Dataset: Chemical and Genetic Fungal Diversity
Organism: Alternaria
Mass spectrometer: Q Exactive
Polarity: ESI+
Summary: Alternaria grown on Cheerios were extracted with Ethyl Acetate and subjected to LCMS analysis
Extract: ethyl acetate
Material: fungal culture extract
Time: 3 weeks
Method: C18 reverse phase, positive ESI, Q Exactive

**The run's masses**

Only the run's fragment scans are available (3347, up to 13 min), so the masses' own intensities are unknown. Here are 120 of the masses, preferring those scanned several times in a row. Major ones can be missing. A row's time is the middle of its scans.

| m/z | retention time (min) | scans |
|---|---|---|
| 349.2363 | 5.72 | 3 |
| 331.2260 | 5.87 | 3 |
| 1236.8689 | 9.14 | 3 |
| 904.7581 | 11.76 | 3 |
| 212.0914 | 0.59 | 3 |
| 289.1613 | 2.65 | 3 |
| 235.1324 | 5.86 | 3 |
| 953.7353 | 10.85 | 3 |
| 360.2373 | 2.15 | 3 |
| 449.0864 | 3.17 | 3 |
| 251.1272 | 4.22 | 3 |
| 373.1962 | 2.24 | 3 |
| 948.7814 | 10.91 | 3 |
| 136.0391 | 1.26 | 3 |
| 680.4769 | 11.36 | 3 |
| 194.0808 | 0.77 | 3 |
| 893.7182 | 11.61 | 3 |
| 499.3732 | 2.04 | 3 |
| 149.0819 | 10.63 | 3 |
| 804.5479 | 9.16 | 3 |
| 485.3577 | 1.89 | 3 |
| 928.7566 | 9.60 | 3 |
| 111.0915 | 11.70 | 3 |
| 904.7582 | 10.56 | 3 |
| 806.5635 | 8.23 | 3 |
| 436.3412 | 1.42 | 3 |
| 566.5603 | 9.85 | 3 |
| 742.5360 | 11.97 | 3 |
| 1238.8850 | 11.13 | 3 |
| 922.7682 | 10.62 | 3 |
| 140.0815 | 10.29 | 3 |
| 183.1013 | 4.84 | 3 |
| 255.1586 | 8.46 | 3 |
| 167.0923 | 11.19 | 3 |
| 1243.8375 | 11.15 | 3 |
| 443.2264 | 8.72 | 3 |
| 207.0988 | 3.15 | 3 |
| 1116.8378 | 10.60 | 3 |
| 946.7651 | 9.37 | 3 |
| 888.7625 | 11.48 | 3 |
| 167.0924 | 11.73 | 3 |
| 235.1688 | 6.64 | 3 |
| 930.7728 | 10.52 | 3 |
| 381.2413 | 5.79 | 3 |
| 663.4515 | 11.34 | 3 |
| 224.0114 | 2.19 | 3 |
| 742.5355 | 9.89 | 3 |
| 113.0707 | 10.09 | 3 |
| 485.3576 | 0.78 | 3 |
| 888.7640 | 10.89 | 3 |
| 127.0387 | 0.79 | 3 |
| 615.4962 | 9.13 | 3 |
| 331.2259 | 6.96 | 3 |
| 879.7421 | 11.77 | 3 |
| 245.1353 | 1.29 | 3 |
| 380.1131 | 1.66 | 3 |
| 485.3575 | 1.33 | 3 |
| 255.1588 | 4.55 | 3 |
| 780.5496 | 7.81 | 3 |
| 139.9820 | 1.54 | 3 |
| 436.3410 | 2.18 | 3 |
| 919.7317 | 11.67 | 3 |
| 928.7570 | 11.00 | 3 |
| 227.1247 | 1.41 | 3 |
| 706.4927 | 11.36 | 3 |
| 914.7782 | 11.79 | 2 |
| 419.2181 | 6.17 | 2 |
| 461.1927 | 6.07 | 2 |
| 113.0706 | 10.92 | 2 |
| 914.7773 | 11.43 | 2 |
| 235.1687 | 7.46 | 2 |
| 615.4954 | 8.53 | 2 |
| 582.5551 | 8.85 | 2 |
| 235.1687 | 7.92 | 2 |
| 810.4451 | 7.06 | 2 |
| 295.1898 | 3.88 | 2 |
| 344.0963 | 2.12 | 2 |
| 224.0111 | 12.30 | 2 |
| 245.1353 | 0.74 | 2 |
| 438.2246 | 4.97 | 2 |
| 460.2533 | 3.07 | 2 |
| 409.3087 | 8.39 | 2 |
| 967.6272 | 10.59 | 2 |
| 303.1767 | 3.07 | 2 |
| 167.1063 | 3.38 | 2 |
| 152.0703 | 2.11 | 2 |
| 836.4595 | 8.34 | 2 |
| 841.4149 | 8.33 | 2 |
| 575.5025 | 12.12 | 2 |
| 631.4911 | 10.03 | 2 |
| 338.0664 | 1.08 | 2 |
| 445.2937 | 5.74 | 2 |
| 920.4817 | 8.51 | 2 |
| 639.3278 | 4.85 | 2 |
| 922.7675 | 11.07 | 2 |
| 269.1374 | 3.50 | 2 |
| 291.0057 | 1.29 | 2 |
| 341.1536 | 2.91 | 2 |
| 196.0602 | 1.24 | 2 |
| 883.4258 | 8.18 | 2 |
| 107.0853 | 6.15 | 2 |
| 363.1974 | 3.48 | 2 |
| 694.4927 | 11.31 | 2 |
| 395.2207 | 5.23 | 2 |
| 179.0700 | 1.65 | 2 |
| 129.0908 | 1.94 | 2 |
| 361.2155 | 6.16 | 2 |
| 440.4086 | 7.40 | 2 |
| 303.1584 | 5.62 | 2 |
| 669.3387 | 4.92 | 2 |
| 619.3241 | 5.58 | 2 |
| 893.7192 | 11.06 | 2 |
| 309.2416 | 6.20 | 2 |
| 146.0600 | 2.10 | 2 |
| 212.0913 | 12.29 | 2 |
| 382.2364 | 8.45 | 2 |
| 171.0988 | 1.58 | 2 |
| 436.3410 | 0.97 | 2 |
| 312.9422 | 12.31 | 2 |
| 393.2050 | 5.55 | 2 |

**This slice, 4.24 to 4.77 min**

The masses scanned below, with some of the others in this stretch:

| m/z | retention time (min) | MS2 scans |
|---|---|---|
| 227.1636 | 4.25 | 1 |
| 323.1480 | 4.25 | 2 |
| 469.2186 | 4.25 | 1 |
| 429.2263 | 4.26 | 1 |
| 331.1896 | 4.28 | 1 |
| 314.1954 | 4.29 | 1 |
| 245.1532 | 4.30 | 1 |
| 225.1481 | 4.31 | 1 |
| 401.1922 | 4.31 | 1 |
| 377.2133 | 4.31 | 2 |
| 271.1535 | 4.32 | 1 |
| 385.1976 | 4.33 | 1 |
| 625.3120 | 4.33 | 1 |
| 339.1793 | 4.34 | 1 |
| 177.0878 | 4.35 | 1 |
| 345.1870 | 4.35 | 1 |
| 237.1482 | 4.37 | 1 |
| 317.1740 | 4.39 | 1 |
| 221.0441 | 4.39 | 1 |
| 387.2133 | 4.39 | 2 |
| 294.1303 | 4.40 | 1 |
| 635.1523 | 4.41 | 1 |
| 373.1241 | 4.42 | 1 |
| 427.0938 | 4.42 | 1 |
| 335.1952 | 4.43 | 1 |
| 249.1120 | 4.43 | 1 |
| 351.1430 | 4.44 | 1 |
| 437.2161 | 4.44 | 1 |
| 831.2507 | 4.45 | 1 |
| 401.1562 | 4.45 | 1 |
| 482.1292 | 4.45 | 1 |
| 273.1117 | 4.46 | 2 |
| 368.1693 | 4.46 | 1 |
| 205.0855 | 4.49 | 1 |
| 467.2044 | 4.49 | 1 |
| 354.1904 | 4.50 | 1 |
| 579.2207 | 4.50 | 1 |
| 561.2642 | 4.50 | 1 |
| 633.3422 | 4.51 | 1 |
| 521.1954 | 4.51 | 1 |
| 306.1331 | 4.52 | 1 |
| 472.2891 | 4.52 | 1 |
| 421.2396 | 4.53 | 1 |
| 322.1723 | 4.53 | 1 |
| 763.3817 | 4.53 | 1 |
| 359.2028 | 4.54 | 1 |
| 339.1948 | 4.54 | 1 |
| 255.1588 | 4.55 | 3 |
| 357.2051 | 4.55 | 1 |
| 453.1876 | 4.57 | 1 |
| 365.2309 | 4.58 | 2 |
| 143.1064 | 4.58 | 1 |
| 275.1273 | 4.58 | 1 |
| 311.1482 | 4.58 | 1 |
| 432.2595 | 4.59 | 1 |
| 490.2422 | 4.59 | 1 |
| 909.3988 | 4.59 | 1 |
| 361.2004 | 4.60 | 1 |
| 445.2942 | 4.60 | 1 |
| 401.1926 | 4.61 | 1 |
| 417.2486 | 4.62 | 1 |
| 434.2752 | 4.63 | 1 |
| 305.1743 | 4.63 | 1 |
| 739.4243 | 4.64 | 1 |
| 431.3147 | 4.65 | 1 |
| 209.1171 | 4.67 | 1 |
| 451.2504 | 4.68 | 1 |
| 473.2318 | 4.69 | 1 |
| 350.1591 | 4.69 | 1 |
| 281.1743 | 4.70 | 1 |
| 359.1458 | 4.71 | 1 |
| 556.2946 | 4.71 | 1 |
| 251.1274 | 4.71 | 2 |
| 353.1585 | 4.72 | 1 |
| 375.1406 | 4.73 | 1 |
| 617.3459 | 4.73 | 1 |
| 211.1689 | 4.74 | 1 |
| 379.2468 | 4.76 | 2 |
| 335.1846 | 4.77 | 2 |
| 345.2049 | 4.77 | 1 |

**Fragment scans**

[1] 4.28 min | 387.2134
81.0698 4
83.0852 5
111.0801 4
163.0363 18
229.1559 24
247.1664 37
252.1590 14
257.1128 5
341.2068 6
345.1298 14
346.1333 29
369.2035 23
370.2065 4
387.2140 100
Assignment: Mass differences fit H2O to 369.2035. Fragment formulas: 369.2035 C21H30NaO4+, 247.1664 C14H24NaO2+, 229.1559 C14H22NaO+, 163.0363 C7H8NaO3+. C21H32NaO5+; most likely C21H32O5 as [M+Na]+. No structure assigned.

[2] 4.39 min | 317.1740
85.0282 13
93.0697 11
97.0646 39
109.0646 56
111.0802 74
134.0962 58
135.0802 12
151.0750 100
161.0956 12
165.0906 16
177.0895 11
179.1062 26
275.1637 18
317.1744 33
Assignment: Mass differences fit C2H2O to 275.1637. Fragment formulas: 151.0750 C9H11O2+, 111.0802 C7H11O+, 109.0646 C7H9O+. C19H25O4+; most likely C19H24O4 as [M+H]+. No structure assigned.

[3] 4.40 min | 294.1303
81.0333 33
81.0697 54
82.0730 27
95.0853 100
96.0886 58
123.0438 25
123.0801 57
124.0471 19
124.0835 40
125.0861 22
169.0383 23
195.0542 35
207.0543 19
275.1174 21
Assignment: Fragments with one fitting formula: 123.0801 C8H11O+, 123.0438 C7H7O2+, 95.0853 C7H11+, 81.0697 C6H9+, 81.0333 C5H5O+.

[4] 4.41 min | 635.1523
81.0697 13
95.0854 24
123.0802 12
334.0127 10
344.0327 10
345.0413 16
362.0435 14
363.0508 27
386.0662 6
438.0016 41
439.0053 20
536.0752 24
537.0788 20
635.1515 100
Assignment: Fragments with one fitting formula: 123.0802 C8H11O+, 95.0854 C7H11+, 81.0697 C6H9+.

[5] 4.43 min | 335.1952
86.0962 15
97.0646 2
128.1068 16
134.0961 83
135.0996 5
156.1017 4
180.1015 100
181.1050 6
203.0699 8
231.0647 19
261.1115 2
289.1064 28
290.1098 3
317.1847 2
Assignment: Assigned product ions: 203.0699 C12H11O3+, 180.1015 C10H14NO2+, 156.1017 C8H14NO2+, 134.0961 C9H12N+, 128.1068 C7H14NO+, 86.0962 C5H12N+. C18H27N2O4+; most likely C18H26N2O4 as [M+H]+. No structure assigned. Likely class: Carboxylic acids and derivatives.
Possible structures for C18H26N2O4 [M+H]+ (probability): 0.24 Simplicilliumtide H, CCC(C)C(NC(C)=O)C(=O)N(C)C(Cc1ccccc1)C(=O)O | 0.06 CC(=O)NC(CC(C)C)C(=O)N(C)C(Cc1ccccc1)C(=O)O (in silico) | 0.70 not listed

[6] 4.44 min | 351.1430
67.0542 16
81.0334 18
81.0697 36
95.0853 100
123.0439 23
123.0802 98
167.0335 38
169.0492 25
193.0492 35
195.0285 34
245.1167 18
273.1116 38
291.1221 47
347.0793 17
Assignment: Assigned ions: 291.1221 C16H19O5+, 123.0802 C8H11O+, 95.0853 C7H11+. C18H23O7+; most likely C18H22O7 as [M+H]+. No structure assigned.
Possible structures for C18H22O7 [M+H]+ (probability): 0.10 Alterchromanone A, CC(=O)OC(C)CCCC1CC(=O)c2c(CC(=O)O)cc(O)cc2O1 | 0.08 CC(=O)OC1CCCC(C)OC(=O)Cc2cc(O)cc(O)c2C(=O)C1 (in silico) | 0.82 not listed

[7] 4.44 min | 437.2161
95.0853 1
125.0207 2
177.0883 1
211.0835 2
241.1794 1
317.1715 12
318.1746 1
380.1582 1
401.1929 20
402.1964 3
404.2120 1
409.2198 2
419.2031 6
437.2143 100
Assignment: Likely Tentoxin, CC(C)CC1NC(=O)C(C)N(C)C(=O)CNC(=O)C(=Cc2ccccc2)N(C)C1=O or a close isomer (C22H30N4O4, [M+Na]+). This scan alone may not settle the call.

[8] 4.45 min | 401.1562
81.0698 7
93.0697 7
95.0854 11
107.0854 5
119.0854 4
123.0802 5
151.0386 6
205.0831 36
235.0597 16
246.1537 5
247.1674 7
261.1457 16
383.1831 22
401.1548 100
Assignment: C20H26NaO7+; most likely C20H26O7 as [M+Na]+. No structure assigned. This scan alone may not settle the call.

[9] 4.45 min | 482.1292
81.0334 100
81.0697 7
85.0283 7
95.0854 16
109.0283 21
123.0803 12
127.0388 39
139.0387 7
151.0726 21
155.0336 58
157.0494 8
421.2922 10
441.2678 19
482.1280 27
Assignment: Fragments: 155.0336 C7H7O4+, 81.0334 C5H5O+. Tentative composition C21H24NO12+.
Possible structures for C21H20O12 [M+NH4]+ (probability): 0.09 O=C(OC1CC(O)(C(=O)O)CC(OC(=O)c2ccc(O)c(O)c2)C1O)c1ccc(O)c(O)c1 | 0.06 O=C(OC1CC(O)(C(=O)O)CC(O)C1OC(=O)c1ccc(O)c(O)c1)c1ccc(O)c(O)c1 | 0.85 not listed

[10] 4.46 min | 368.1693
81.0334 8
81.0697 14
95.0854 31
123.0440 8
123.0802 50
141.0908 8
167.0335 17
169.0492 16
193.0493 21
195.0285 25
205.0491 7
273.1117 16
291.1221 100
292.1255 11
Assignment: Appears at about the same time as scan 6, and together they fit one molecule, C18H22O7, as [M+H]+ there and [M+NH4]+ here. The ion is then C18H26NO7+.
Possible structures for C18H22O7 [M+NH4]+ (probability): 0.15 CC(=O)OC1CCCC(C)OC(=O)Cc2cc(O)cc(O)c2C(=O)C1 (in silico) | 0.06 Alterchromanone A, CC(=O)OC(C)CCCC1CC(=O)c2c(CC(=O)O)cc(O)cc2O1 | 0.79 not listed

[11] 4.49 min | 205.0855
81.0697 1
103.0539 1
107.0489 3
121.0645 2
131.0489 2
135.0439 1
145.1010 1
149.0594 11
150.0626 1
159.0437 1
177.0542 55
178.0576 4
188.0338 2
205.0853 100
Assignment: Peaks explained: 177.0542 C10H9O3+, 149.0594 C9H9O2+, 107.0489 C7H7O+. Ion formula C12H13O3+; adduct and structure open. Likely class: Naphthalenes.

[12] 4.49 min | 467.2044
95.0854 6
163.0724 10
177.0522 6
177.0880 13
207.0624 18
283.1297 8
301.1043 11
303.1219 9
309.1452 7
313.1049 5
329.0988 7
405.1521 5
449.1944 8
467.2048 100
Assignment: Mass differences fit H2O to 449.1944. C22H32ClN4O5+; most likely C22H31ClN4O5 as [M+H]+. No structure assigned. Likely class: Carboxylic acids and derivatives. This scan alone may not settle the call.

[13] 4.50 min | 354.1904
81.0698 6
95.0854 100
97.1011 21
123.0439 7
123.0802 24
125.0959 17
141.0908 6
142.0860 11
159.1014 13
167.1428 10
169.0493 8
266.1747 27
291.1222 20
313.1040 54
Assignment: Assigned product ions: 266.1747 C15H24NO3+, 123.0802 C8H11O+, 95.0854 C7H11+. Ion formula C18H28NO6+; adduct and structure open.

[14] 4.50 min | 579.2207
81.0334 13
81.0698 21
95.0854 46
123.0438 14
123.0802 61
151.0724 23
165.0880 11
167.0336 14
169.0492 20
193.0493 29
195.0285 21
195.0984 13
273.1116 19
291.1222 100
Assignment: Fragments with one fitting formula: 169.0492 C8H9O4+, 123.0802 C8H11O+, 123.0438 C7H7O2+, 95.0854 C7H11+, 81.0698 C6H9+.

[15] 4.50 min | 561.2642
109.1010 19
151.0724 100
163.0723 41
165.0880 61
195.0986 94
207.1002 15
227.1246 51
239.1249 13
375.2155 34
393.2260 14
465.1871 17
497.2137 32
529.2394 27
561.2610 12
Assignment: Mass differences fit CH4O to 529.2394. Tentative composition C28H42NaO10+. This scan alone may not settle the call.

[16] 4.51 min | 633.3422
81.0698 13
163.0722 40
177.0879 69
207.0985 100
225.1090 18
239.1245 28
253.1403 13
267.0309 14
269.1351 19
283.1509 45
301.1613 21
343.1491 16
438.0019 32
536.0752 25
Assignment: Fragments with one fitting formula: 81.0698 C6H9+.

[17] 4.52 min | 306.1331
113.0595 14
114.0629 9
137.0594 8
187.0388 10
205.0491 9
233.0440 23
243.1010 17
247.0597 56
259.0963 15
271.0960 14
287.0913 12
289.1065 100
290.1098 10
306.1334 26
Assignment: Assigned product ions: 289.1065 C16H17O5+, 247.0597 C13H11O5+. C16H20NO5+; most likely C16H16O5 as [M+NH4]+. No structure assigned.

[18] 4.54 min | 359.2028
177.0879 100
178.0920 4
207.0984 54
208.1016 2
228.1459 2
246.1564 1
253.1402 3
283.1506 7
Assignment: Assigned product ions: 283.1506 C11H19N6O3+, 177.0879 C7H9N6+. Ion formula C14H27N6O5+; adduct and structure open. Likely class: Organonitrogen compounds.

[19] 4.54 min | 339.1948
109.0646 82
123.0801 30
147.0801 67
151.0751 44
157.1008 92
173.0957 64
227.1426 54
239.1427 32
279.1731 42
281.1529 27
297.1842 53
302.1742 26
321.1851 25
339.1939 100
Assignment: Ion formula C22H27O3+; adduct and structure open.

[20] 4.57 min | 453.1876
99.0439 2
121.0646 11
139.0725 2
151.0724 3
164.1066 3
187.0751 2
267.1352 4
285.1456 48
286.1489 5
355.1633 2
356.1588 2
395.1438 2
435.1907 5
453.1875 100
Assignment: Peaks explained: 285.1456 C16H22NaO3+, 267.1352 C16H20NaO2+, 151.0724 C7H12NaO2+, 121.0646 C8H9O+. Tentative composition C24H30NaO7+.

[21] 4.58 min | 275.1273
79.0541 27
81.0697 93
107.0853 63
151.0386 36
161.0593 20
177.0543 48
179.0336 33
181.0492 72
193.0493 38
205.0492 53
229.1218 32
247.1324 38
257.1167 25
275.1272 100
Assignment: Fragments: 181.0492 C9H9O4+, 107.0853 C8H11+, 81.0697 C6H9+. Ion formula C16H19O4+; adduct and structure open.

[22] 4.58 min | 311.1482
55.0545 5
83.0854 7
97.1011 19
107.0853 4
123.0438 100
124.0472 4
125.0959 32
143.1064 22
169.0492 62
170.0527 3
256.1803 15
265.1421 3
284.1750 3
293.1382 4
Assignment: Fragment formulas: 169.0492 C8H9O4+, 123.0438 C7H7O2+. C16H23O6+; most likely C16H22O6 as [M+H]+. No structure assigned. Likely class: Organooxygen compounds.

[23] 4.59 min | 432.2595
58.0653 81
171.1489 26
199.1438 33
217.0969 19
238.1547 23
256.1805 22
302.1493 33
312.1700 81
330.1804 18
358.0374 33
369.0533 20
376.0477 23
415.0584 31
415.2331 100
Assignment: Mass differences fit NH3 to 415.2331. Fragment formulas: 415.2331 C22H31N4O4+, 312.1700 C18H22N3O2+. Tentatively Tentoxin, CC(C)CC1NC(=O)C(C)N(C)C(=O)CNC(=O)C(=Cc2ccccc2)N(C)C1=O or a related isomer (C22H30N4O4, [M+NH4]+). Likely class: Carboxylic acids and derivatives.

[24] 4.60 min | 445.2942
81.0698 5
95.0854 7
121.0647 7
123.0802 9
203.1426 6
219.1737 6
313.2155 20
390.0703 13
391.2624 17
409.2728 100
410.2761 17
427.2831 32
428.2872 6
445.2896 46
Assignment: Fragments: 427.2831 C27H39O4+, 409.2728 C27H37O3+, 313.2155 C21H29O2+. Ion formula C27H41O5+; adduct and structure open.

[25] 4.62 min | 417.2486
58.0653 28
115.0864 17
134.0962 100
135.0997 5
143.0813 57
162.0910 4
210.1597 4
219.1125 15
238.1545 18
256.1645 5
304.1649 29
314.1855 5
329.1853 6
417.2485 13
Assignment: Assigned ions: 304.1649 C16H22N3O3+, 238.1545 C12H20N3O2+, 143.0813 C6H11N2O2+, 134.0962 C9H12N+, 115.0864 C5H11N2O+, 58.0653 C3H8N+. C22H33N4O4+; most likely C22H32N4O4 as [M+H]+. No structure assigned. Likely class: Carboxylic acids and derivatives.
Possible structures for C22H32N4O4 [M+H]+ (probability): 0.14 CC(C)CC1N=C(O)C(C)N(C)C(=O)CN=C(O)C(Cc2ccccc2)N(C)C1=O | 0.03 CC(C)CC1NC(=O)C(Cc2ccccc2)N(C)C(=O)CNC(=O)C(C)N(C)C1=O (in silico) | 0.83 not listed

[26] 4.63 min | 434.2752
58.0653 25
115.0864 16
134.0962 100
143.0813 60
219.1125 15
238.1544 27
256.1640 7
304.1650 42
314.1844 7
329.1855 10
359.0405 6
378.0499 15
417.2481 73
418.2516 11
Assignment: Appears at about the same time as scan 25, and the two masses fit one molecule, C22H32N4O4, as [M+H]+ there and [M+NH4]+ here. The ion is then C22H36N5O4+.

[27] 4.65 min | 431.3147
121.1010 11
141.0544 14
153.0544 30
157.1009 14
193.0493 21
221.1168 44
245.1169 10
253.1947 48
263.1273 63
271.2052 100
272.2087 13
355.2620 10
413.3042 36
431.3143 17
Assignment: Fragments: 413.3042 C27H41O3+, 271.2052 C19H27O+, 263.1273 C15H19O4+, 253.1947 C19H25+, 221.1168 C13H17O3+, 153.0544 C8H9O3+. Ion formula C27H43O4+; adduct and structure open. Likely class: Steroids and steroid derivatives.

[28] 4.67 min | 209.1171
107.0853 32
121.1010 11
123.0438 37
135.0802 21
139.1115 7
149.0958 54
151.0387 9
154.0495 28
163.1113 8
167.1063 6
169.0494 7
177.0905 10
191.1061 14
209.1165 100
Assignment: Ion formula C12H17O3+; adduct and structure open.

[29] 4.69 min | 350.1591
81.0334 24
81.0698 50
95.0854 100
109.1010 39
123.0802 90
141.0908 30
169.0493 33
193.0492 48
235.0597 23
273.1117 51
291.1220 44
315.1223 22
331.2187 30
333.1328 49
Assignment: Assigned product ions: 273.1117 C16H17O4+, 123.0802 C8H11O+, 95.0854 C7H11+. Tentative composition C18H24NO6+.

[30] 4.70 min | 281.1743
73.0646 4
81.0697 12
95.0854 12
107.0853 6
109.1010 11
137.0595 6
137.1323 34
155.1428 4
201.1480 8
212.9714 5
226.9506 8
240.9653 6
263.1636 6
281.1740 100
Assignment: Assigned ions: 137.1323 C10H17+, 109.1010 C8H13+, 95.0854 C7H11+, 81.0697 C6H9+. Ion formula C16H25O4+; adduct and structure open.

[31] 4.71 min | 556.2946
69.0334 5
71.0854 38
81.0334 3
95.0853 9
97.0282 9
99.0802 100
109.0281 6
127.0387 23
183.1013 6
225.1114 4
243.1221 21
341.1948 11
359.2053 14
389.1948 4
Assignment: Fragment formulas: 359.2053 C18H31O7+, 243.1221 C12H19O5+, 127.0387 C6H7O3+, 99.0802 C6H11O+, 95.0853 C7H11+, 71.0854 C5H11+. C24H46NO13+; most likely C24H42O13 as [M+NH4]+. No structure assigned. Likely class: Saccharolipids.
Possible structures for C24H42O13 [M+NH4]+ (probability): 0.08 CCC(C)CC(=O)OC1C(CO)OC(OC2(CO)OC(CO)C(O)C2O)C(OC(=O)CC(C)CC)C1O | 0.04 CCCCCC(=O)OC1C(O)OC(COC2OC(CO)C(OC(=O)CCCCC)C(O)C2O)C(O)C1O | 0.04 CCCCCC(=O)OCC1OC(OC2OC(COC(=O)CCCCC)C(O)C(O)C2O)C(O)C(O)C1O | 0.03 CCCCCC(=O)OC1C(O)C(O)OC(COC2OC(CO)C(O)C(OC(=O)CCCCC)C2O)C1O | 0.81 not listed

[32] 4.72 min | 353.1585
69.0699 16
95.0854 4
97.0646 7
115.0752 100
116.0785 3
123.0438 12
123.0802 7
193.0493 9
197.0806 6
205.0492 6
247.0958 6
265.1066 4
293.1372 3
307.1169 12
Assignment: Mass differences fit C2H6O to 307.1169. Assigned ions: 115.0752 C6H11O2+, 69.0699 C5H9+. C18H25O7+; most likely C18H24O7 as [M+H]+. No structure assigned.

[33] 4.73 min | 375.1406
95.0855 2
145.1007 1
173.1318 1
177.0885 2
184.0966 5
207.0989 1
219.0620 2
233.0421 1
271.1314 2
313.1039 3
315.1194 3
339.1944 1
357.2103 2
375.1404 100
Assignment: Elutes with scan 32, and the two masses fit one molecule, C18H24O7, as [M+H]+ there and [M+Na]+ here. So this ion is probably C18H24NaO7+.

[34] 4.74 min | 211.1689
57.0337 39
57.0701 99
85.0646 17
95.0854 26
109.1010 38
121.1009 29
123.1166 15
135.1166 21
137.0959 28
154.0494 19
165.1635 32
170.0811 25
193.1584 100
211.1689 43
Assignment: C13H23O2+; most likely C13H22O2 as [M+H]+. No structure assigned.
Possible structures for C13H22O2 [M+H]+ (probability): 0.14 Neryl propionate, CCC(=O)OCC=C(C)CCC=C(C)C | 0.86 not listed

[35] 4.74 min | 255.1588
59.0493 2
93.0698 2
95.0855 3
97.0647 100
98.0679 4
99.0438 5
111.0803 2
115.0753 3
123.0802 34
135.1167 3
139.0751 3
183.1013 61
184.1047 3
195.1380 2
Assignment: Fragment formulas: 183.1013 C10H15O3+, 123.0802 C8H11O+, 99.0438 C5H7O2+, 97.0647 C6H9O+. Tentative composition C14H23O4+.

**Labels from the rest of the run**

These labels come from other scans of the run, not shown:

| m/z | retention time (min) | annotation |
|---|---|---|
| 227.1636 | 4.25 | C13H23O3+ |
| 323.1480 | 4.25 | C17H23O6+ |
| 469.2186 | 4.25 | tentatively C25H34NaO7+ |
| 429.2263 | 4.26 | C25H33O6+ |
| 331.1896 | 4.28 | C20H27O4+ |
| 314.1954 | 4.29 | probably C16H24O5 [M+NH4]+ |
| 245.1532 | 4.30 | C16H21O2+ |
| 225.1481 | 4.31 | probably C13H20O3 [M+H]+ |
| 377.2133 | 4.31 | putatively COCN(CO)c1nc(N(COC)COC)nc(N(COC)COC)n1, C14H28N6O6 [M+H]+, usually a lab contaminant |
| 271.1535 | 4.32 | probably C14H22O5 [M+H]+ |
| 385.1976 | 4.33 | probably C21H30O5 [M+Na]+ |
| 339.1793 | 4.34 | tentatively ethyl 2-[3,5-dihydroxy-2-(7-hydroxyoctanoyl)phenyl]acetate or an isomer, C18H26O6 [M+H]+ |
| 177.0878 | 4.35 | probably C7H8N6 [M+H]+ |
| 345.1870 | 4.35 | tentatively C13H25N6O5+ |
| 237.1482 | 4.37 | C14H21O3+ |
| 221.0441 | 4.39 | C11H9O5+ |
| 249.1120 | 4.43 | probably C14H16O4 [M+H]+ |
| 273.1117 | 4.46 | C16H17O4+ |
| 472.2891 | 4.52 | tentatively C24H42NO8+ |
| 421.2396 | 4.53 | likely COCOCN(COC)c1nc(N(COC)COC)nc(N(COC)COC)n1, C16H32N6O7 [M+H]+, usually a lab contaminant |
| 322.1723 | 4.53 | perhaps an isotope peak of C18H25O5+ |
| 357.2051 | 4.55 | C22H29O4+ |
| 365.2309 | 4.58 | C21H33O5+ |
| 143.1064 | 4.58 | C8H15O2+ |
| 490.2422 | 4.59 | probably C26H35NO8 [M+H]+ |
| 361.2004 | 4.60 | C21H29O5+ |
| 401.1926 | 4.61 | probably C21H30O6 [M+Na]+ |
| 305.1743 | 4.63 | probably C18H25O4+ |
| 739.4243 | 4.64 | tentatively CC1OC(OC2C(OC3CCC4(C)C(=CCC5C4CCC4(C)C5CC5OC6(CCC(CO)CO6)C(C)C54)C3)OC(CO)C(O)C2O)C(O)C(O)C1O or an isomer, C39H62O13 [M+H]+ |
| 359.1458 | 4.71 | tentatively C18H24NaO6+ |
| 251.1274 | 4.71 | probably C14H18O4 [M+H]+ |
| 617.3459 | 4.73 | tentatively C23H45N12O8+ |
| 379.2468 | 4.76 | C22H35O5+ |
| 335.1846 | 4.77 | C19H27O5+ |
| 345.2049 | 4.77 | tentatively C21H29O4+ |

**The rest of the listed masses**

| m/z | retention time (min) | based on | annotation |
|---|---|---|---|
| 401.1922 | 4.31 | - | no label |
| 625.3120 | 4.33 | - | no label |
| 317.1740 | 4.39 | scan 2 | probably C19H24O4 [M+H]+ |
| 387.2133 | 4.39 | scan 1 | probably C21H32O5 [M+Na]+ |
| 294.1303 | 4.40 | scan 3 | no label |
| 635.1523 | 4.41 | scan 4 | no label |
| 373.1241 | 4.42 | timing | probably [M+Na]+ of the molecule that gives 351.1430 (C18H22O7) |
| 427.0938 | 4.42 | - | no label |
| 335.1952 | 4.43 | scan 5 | probably C18H26N2O4 [M+H]+ |
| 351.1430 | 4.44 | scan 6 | probably C18H22O7 [M+H]+ |
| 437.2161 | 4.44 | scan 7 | likely Tentoxin or an isomer, C22H30N4O4 [M+Na]+ |
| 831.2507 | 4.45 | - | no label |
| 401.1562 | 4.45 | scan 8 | probably C20H26O7 [M+Na]+ |
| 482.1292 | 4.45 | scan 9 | tentatively C21H24NO12+ |
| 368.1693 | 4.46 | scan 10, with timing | probably [M+NH4]+ of the molecule that gives 351.1430 (C18H22O7) |
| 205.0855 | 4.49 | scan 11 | C12H13O3+ |
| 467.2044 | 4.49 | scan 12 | probably C22H31ClN4O5 [M+H]+ |
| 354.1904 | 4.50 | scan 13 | C18H28NO6+ |
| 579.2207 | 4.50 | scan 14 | no label |
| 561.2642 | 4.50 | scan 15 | tentatively C28H42NaO10+ |
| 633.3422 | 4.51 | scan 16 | no label |
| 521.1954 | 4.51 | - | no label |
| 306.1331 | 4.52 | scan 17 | probably C16H16O5 [M+NH4]+ |
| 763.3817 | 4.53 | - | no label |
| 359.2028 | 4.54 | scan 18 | C14H27N6O5+ |
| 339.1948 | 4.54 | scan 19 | C22H27O3+ |
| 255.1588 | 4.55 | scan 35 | tentatively C14H23O4+ |
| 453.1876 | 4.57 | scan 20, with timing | tentatively C24H30NaO7+, though it may just be [M+K]+ of the molecule that gives 432.2595 (tentatively Tentoxin or an isomer) |
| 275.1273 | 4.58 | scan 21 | C16H19O4+ |
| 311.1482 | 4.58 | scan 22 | probably C16H22O6 [M+H]+ |
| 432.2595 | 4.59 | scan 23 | tentatively Tentoxin or an isomer, C22H30N4O4 [M+NH4]+ |
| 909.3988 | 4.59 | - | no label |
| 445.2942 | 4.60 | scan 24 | C27H41O5+ |
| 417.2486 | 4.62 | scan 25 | probably C22H32N4O4 [M+H]+ |
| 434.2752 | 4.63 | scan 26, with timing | probably [M+NH4]+ of the molecule that gives 417.2486 (C22H32N4O4) |
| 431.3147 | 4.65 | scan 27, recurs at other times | C27H43O4+ (perhaps background, or a peak's tail) |
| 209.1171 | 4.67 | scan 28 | C12H17O3+ |
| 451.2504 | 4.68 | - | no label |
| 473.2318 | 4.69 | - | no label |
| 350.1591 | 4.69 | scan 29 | tentatively C18H24NO6+ |
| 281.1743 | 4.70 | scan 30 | C16H25O4+ |
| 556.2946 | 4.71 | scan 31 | probably C24H42O13 [M+NH4]+ |
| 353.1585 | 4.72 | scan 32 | probably C18H24O7 [M+H]+ |
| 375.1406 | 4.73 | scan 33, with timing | probably [M+Na]+ of the molecule that gives 353.1585 (C18H24O7) |
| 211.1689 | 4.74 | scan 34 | probably C13H22O2 [M+H]+ |

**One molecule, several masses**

- At 4.44 min, 3 masses probably come from one molecule, C18H22O7: 351.1430 [M+H]+, 373.1241 [M+Na]+ and 368.1693 [M+NH4]+.
- At 4.62 min, 2 masses probably come from one molecule, C22H32N4O4: 417.2486 [M+H]+ and 434.2752 [M+NH4]+.
- At 4.72 min, 2 masses probably come from one molecule, C18H24O7: 353.1585 [M+H]+ and 375.1406 [M+Na]+.